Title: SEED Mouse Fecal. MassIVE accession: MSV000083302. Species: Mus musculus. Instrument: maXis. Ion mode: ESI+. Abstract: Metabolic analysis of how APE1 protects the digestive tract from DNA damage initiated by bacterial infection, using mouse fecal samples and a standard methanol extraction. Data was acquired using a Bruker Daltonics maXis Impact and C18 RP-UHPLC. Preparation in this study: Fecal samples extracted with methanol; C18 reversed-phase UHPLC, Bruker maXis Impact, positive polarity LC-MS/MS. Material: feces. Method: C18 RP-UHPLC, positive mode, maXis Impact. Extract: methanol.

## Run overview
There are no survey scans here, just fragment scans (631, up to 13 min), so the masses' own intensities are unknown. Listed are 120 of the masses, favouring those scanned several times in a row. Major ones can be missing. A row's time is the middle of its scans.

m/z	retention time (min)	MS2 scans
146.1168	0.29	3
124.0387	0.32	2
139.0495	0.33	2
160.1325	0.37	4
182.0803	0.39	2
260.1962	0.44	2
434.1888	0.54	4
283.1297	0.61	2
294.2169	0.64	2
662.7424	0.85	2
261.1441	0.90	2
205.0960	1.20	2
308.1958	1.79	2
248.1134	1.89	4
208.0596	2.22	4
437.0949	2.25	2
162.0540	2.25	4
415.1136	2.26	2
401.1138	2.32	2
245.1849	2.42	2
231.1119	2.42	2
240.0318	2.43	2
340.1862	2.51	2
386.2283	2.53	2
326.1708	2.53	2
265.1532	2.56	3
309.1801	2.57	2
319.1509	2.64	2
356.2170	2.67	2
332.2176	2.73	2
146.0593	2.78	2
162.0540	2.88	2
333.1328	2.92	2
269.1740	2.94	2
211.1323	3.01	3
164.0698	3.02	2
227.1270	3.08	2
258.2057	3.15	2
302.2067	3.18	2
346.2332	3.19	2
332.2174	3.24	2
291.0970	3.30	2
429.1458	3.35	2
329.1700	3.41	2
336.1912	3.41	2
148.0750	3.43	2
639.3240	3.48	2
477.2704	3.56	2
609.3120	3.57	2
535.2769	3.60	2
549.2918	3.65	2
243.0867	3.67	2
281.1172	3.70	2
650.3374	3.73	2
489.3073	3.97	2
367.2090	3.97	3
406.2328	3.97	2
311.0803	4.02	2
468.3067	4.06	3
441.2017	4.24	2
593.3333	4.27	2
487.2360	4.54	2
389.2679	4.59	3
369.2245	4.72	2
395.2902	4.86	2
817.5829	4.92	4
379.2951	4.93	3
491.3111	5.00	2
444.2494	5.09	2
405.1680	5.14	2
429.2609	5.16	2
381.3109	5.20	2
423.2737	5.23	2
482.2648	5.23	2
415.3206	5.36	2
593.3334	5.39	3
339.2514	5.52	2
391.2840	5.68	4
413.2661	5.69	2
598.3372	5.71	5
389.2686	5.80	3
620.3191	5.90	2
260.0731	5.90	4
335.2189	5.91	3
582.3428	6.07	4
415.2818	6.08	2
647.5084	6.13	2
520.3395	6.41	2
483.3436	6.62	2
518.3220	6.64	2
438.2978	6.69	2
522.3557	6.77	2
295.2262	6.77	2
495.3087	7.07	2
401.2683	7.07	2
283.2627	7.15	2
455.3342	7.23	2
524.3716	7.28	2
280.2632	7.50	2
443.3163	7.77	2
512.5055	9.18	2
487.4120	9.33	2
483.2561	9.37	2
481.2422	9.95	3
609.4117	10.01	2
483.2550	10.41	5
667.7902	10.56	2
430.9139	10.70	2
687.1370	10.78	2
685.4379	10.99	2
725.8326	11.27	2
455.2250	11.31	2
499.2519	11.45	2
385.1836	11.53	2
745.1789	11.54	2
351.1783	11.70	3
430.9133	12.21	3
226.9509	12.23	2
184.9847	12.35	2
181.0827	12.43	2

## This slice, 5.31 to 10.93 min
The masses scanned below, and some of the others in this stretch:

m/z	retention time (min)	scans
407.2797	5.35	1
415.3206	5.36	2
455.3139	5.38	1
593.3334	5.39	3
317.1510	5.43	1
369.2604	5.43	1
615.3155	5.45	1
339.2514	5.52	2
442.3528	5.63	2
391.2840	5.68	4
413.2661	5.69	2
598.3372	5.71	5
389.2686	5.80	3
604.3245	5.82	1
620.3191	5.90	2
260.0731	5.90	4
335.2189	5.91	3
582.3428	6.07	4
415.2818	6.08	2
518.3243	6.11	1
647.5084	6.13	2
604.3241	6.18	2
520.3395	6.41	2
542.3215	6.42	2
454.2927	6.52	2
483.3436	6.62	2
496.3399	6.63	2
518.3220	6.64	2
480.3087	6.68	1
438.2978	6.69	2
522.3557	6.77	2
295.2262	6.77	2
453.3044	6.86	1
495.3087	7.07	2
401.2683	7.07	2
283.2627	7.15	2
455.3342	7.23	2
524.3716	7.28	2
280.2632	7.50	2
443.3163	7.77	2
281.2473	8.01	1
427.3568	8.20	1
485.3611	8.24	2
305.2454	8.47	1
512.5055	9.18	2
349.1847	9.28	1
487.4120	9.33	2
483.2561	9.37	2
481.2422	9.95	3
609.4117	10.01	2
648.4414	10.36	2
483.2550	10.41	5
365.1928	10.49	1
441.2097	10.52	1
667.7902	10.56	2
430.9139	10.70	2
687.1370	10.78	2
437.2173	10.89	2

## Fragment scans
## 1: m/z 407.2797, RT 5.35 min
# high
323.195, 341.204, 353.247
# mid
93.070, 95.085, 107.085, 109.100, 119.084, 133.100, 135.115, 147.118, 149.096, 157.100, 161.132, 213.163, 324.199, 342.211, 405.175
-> Mass differences fit 3 H2O to 353.247. The ion is C24H39O5+. Estimated probability 0.98. Class: Steroids and steroid derivatives. A better scan would help confirm this.
Candidates for C24H38O5 [M+H]+, with the chance of each:
  3-alpha-7-beta-12-keto, CC(CCC(=O)O)C1CCC2C3C(O)CC4CC(O)CCC4(C)C3CC(=O)C12C (7%)
  2beta,3beta-Dihydroxy-6-oxo-5alpha-cholan-24-oic Acid, CC(CCC(=O)O)C1CCC2C3CC(=O)C4CC(O)C(O)CC4(C)C3CCC12C (4%)
  7-Ketodeoxycholic acid, CC(CCC(=O)O)C1CCC2C3C(=O)CC4CC(O)CCC4(C)C3CC(O)C12C (4%)
  something else (85%)

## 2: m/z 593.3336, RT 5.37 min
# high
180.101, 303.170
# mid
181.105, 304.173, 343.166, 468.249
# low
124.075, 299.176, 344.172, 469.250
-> Fragment formulas: 344.172 C22H22N3O+, 303.170 C17H23N2O3+, 180.101 C10H14NO2+. [M+H]+ of C33H44N4O6; best candidate, uncertain: Urobilinogen, CCC1=C(C)C(Cc2[nH]c(Cc3[nH]c(CC4NC(=O)C(C)=C4CC)c(C)c3CCC(=O)O)c(CCC(=O)O)c2C)NC1=O. Estimated probability 0.65.
Candidates for C33H44N4O6 [M+H]+, with the chance of each:
  Urobilinogen, CCC1=C(C)C(Cc2[nH]c(Cc3[nH]c(CC4NC(=O)C(C)=C4CC)c(C)c3CCC(=O)O)c(CCC(=O)O)c2C)NC1=O (65%)
  CCC1=C(C)C(Cc2[nH]c(Cc3[nH]c(CC4NC(=O)C(CC)=C4C)c(C)c3CCC(=O)O)c(CCC(=O)O)c2C)NC1=O (6%)
  something else (29%)

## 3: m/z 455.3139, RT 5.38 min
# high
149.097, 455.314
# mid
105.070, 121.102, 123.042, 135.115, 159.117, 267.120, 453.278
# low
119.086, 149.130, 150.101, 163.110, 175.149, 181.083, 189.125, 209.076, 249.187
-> Best ion formula, uncertain: C29H43O4+. Estimated probability 0.61.

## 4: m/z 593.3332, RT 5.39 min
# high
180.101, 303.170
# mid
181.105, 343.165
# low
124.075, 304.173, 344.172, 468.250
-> [M+H]+ of C33H44N4O6; best candidate, uncertain: Urobilinogen, CCC1=C(C)C(Cc2[nH]c(Cc3[nH]c(CC4NC(=O)C(C)=C4CC)c(C)c3CCC(=O)O)c(CCC(=O)O)c2C)NC1=O. Estimated probability 0.65. Class: Tetrapyrroles and derivatives.
Candidates for C33H44N4O6 [M+H]+, with the chance of each:
  Urobilinogen, CCC1=C(C)C(Cc2[nH]c(Cc3[nH]c(CC4NC(=O)C(C)=C4CC)c(C)c3CCC(=O)O)c(CCC(=O)O)c2C)NC1=O (65%)
  CCC1=C(C)C(Cc2[nH]c(Cc3[nH]c(CC4NC(=O)C(CC)=C4C)c(C)c3CCC(=O)O)c(CCC(=O)O)c2C)NC1=O (6%)
  something else (29%)

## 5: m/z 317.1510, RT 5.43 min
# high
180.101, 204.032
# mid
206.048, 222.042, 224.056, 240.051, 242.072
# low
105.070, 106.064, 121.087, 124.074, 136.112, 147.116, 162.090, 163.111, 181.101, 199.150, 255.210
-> Fragments with one fitting formula: 147.116 C11H15+, 136.112 C9H14N+, 105.070 C8H9+. No confident formula. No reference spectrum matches.

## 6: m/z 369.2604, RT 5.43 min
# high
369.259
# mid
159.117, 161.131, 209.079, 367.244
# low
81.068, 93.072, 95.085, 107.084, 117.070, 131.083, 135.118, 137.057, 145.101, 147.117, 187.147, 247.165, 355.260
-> Best ion formula, uncertain: C21H37O5+. Estimated probability 0.58.

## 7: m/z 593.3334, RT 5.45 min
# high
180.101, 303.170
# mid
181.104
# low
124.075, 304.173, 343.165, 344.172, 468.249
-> [M+H]+ of C33H44N4O6; best candidate, uncertain: Urobilinogen, CCC1=C(C)C(Cc2[nH]c(Cc3[nH]c(CC4NC(=O)C(C)=C4CC)c(C)c3CCC(=O)O)c(CCC(=O)O)c2C)NC1=O. Estimated probability 0.65.
Candidates for C33H44N4O6 [M+H]+, with the chance of each:
  Urobilinogen, CCC1=C(C)C(Cc2[nH]c(Cc3[nH]c(CC4NC(=O)C(C)=C4CC)c(C)c3CCC(=O)O)c(CCC(=O)O)c2C)NC1=O (65%)
  CCC1=C(C)C(Cc2[nH]c(Cc3[nH]c(CC4NC(=O)C(CC)=C4C)c(C)c3CCC(=O)O)c(CCC(=O)O)c2C)NC1=O (6%)
  something else (29%)

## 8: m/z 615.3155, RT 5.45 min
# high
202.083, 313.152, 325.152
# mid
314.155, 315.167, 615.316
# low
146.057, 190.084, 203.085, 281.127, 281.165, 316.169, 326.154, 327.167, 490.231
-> Appears at about the same time as scan 2, and together they fit one molecule, C33H44N4O6, as [M+H]+ there and [M+Na]+ here. Assigned ions: 281.165 C18H21N2O+, 146.057 C7H9NNaO+. [M+Na]+ of C33H44N4O6; best candidate, uncertain: Urobilinogen, CCC1=C(C)C(Cc2[nH]c(Cc3[nH]c(CC4NC(=O)C(C)=C4CC)c(C)c3CCC(=O)O)c(CCC(=O)O)c2C)NC1=O. Estimated probability 0.57. Class: Tetrapyrroles and derivatives.
Candidates for C33H44N4O6 [M+Na]+, with the chance of each:
  Urobilinogen, CCC1=C(C)C(Cc2[nH]c(Cc3[nH]c(CC4NC(=O)C(C)=C4CC)c(C)c3CCC(=O)O)c(CCC(=O)O)c2C)NC1=O (57%)
  CCC1=C(C)C(Cc2[nH]c(Cc3[nH]c(CC4NC(=O)C(CC)=C4C)c(C)c3CCC(=O)O)c(CCC(=O)O)c2C)NC1=O (16%)
  something else (27%)

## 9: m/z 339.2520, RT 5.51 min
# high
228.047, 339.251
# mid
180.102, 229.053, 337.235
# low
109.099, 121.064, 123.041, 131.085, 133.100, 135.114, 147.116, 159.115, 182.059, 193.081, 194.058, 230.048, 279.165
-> The ion is C20H35O4+. A better scan would help confirm this. Much of the strong signal is not assigned to this ion.

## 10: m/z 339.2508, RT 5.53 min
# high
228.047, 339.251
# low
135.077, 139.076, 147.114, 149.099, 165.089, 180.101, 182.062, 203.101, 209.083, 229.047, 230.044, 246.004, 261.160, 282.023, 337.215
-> The ion is C20H35O4+. A better scan would help confirm this. Much of the strong signal is not assigned to this ion.

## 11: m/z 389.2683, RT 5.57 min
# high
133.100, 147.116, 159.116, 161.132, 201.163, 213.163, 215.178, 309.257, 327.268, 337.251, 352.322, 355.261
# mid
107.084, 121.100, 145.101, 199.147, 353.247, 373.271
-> Mass differences fit 2 H2O to 353.247. The ion is C24H37O4+. Estimated probability 0.96. Class: Steroids and steroid derivatives.
Candidates, with the chance of each:
  3,12-Diketocholanic acid, CC(CCC(=O)O)C1CCC2C3CCC4CC(=O)CCC4(C)C3CC(=O)C12C as [M+H]+ (6%)
  3-alpha-7-beta-12-keto, CC(CCC(=O)O)C1CCC2C3C(O)CC4CC(O)CCC4(C)C3CC(=O)C12C as [M+H-H2O]+ (5%)
  something else (89%)

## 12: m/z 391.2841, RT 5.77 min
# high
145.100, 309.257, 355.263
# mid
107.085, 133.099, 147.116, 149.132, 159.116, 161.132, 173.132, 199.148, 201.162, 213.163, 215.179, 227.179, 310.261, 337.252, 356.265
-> Putatively 12-Ketolithocholic acid (C24H38O4, [M+H]+): CC(CCC(=O)O)C1CCC2C3CCC4CC(O)CCC4(C)C3CC(=O)C12C

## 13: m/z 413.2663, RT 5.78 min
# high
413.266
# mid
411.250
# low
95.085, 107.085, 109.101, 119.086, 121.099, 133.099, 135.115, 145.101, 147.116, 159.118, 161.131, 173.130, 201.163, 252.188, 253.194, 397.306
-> Comes out with scan 12, and the two masses fit one molecule, C24H38O4, as [M+H]+ there and [M+Na]+ here. That would make the ion C24H38NaO4+.

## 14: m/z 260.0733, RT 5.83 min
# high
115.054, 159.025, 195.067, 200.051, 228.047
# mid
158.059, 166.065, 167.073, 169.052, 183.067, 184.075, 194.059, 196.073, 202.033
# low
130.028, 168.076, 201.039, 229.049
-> Mass differences fit CH4O to 228.047, C2H4O2 to 200.051. Best ion formula, uncertain: C14H14NO2S+. Estimated probability 0.89.

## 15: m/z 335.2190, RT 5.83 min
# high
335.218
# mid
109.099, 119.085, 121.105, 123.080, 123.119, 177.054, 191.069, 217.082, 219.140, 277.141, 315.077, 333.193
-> Best ion formula, uncertain: C20H31O4+. A better scan would help confirm this. Estimated probability 0.75.

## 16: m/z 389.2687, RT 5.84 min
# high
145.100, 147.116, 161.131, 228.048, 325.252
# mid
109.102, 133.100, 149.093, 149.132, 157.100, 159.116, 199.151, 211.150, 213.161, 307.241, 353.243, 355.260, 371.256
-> Mass differences fit H2O to 371.256, CH2O2 + H2O to 325.252. C24H37O4+; most likely C24H36O4 as [M+H]+. No structure assigned. Estimated probability 0.82.
Candidates for C24H36O4 [M+H]+, with the chance of each:
  3,12-Diketocholanic acid, CC(CCC(=O)O)C1CCC2C3CCC4CC(=O)CCC4(C)C3CC(=O)C12C (49%)
  7,12-Dioxo-5beta-cholan-24-oic acid, CC(CCC(=O)O)C1CCC2C3C(=O)CC4CCCCC4(C)C3CC(=O)C12C (4%)
  something else (47%)

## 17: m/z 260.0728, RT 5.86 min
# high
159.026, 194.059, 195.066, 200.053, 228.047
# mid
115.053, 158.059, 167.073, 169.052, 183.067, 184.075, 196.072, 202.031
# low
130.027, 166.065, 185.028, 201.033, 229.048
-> Mass differences fit CH4O to 228.047, C2H4O2 to 200.053. Best ion formula, uncertain: C14H14NO2S+. Estimated probability 0.89.

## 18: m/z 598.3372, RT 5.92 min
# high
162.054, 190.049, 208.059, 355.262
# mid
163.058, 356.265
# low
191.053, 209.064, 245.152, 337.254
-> No confident formula. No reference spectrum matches. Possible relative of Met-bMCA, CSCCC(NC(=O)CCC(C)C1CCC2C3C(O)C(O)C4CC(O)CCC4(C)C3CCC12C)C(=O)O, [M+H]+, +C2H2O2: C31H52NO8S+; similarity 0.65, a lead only.

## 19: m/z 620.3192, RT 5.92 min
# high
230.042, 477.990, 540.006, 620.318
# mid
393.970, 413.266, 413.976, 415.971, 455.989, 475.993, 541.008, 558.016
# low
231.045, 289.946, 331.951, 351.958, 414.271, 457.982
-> Best ion formula, uncertain: C34H47NNaO8+. Another ion of the same compound would help confirm this. Much of the strong signal is not assigned to this ion.

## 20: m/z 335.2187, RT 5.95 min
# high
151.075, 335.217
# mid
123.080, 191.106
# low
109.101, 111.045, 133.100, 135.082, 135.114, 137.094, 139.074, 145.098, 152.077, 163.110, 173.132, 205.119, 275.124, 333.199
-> Best ion formula, uncertain: C20H31O4+. A better scan would help confirm this. Estimated probability 0.84.

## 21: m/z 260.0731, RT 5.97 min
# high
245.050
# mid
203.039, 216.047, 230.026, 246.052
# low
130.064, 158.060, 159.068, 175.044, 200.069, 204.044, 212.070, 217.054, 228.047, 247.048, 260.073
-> Assigned product ions: 230.026 C12H8NO2S+, 216.047 C12H10NOS+, 212.070 C13H10NO2+, 200.069 C12H10NO2+. C14H14NO2S+; most likely C14H13NO2S as [M+H]+. No structure assigned. Estimated probability 0.88.

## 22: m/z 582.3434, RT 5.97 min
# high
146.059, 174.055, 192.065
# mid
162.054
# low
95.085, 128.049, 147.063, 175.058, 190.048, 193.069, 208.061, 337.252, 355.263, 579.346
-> Formula candidates: C34H48NO7+, score 0.23. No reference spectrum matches.

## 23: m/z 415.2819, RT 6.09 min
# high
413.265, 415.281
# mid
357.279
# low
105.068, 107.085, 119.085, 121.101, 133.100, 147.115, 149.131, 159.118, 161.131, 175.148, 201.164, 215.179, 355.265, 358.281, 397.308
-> Peaks explained: 357.279 C24H37O2+, 355.265 C24H35O2+, 175.148 C13H19+, 133.100 C10H13+, 121.101 C9H13+, 107.085 C8H11+. The ion is C24H40NaO4+.

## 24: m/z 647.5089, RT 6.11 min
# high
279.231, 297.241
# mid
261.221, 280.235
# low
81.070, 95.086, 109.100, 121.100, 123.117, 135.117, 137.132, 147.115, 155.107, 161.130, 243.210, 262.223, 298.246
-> Best ion formula, uncertain: C36H71O9+. Estimated probability 0.57.

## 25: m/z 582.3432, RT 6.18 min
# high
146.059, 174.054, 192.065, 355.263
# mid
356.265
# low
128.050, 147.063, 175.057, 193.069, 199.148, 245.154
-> No confident formula. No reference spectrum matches. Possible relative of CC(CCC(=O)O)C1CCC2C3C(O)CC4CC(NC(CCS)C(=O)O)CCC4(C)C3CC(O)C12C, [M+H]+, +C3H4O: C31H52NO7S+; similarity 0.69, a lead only.

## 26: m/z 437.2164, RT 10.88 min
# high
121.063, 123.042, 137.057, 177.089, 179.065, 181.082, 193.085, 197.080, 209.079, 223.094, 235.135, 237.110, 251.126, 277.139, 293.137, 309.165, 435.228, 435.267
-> Assigned product ions: 251.126 C14H19O4+, 223.094 C12H15O4+, 209.079 C11H13O4+. Best ion formula, uncertain: C23H33O8+. Estimated probability 0.54.

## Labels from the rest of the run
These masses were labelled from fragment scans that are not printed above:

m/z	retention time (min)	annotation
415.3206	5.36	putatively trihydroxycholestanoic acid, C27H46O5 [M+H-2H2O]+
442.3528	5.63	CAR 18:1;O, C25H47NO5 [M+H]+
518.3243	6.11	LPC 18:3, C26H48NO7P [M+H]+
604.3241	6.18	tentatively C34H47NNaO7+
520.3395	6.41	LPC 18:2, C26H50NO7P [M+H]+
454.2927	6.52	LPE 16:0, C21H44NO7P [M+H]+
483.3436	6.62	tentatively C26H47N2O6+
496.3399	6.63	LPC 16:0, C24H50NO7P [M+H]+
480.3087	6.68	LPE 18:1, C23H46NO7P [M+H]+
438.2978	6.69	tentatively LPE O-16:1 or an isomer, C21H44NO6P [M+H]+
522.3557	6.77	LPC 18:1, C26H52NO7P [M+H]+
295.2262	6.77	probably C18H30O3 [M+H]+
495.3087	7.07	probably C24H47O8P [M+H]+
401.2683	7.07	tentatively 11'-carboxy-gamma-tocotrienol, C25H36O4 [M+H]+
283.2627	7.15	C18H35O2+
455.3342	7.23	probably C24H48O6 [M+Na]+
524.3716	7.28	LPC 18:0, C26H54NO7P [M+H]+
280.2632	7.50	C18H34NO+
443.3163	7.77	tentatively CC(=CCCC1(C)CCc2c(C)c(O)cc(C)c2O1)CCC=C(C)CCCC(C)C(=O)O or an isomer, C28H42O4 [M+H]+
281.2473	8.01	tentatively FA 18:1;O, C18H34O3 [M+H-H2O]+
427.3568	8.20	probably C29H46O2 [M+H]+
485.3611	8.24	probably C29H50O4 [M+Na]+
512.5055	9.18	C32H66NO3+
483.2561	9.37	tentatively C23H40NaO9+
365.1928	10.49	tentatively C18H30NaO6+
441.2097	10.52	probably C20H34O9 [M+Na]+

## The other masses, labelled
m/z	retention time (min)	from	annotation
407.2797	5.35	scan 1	probably C24H39O5+
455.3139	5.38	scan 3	tentatively C29H43O4+
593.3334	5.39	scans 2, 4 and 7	tentatively Urobilinogen, C33H44N4O6 [M+H]+
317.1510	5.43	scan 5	unknown
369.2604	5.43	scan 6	tentatively C21H37O5+
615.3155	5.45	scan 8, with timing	probably [M+Na]+ of the molecule that gives 593.3334 (tentatively Urobilinogen)
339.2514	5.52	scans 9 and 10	probably C20H35O4+ (the spectrum may be mixed)
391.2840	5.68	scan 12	putatively 12-Ketolithocholic acid, C24H38O4 [M+H]+
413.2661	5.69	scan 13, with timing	probably [M+Na]+ of the molecule that gives 391.2840 (putatively 12-Ketolithocholic acid)
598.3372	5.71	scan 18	unknown
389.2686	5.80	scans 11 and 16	probably C24H36O4 [M+H]+
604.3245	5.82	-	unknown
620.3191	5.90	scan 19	tentatively C34H47NNaO8+ (the spectrum may be mixed)
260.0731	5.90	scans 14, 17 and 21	probably C14H13NO2S [M+H]+
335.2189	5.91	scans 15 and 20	tentatively C20H31O4+
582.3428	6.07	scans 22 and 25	unknown
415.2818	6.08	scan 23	probably C24H40NaO4+
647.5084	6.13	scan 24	tentatively C36H71O9+
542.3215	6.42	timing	probably [M+Na]+ of the molecule that gives 520.3395 (LPC 18:2)
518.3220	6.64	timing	probably [M+Na]+ of the molecule that gives 496.3399 (LPC 16:0)
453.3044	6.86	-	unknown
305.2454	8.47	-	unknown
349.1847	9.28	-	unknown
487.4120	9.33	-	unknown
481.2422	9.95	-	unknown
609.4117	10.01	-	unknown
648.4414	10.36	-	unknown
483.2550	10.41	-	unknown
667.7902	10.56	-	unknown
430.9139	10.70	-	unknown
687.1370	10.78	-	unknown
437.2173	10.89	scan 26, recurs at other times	tentatively C23H33O8+ (perhaps background, or a peak's tail)

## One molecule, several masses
- At 5.39 min, 2 masses probably come from one molecule, tentatively Urobilinogen (C33H44N4O6): 593.3334 [M+H]+ and 615.3155 [M+Na]+.
- At 5.68 min, 2 masses probably come from one molecule, putatively 12-Ketolithocholic acid (C24H38O4): 391.2840 [M+H]+ and 413.2661 [M+Na]+.
- At 6.41 min, 2 masses probably come from one molecule, LPC 18:2 (C26H50NO7P): 520.3395 [M+H]+ and 542.3215 [M+Na]+.
- At 6.63 min, 2 masses probably come from one molecule, LPC 16:0 (C24H50NO7P): 496.3399 [M+H]+ and 518.3220 [M+Na]+.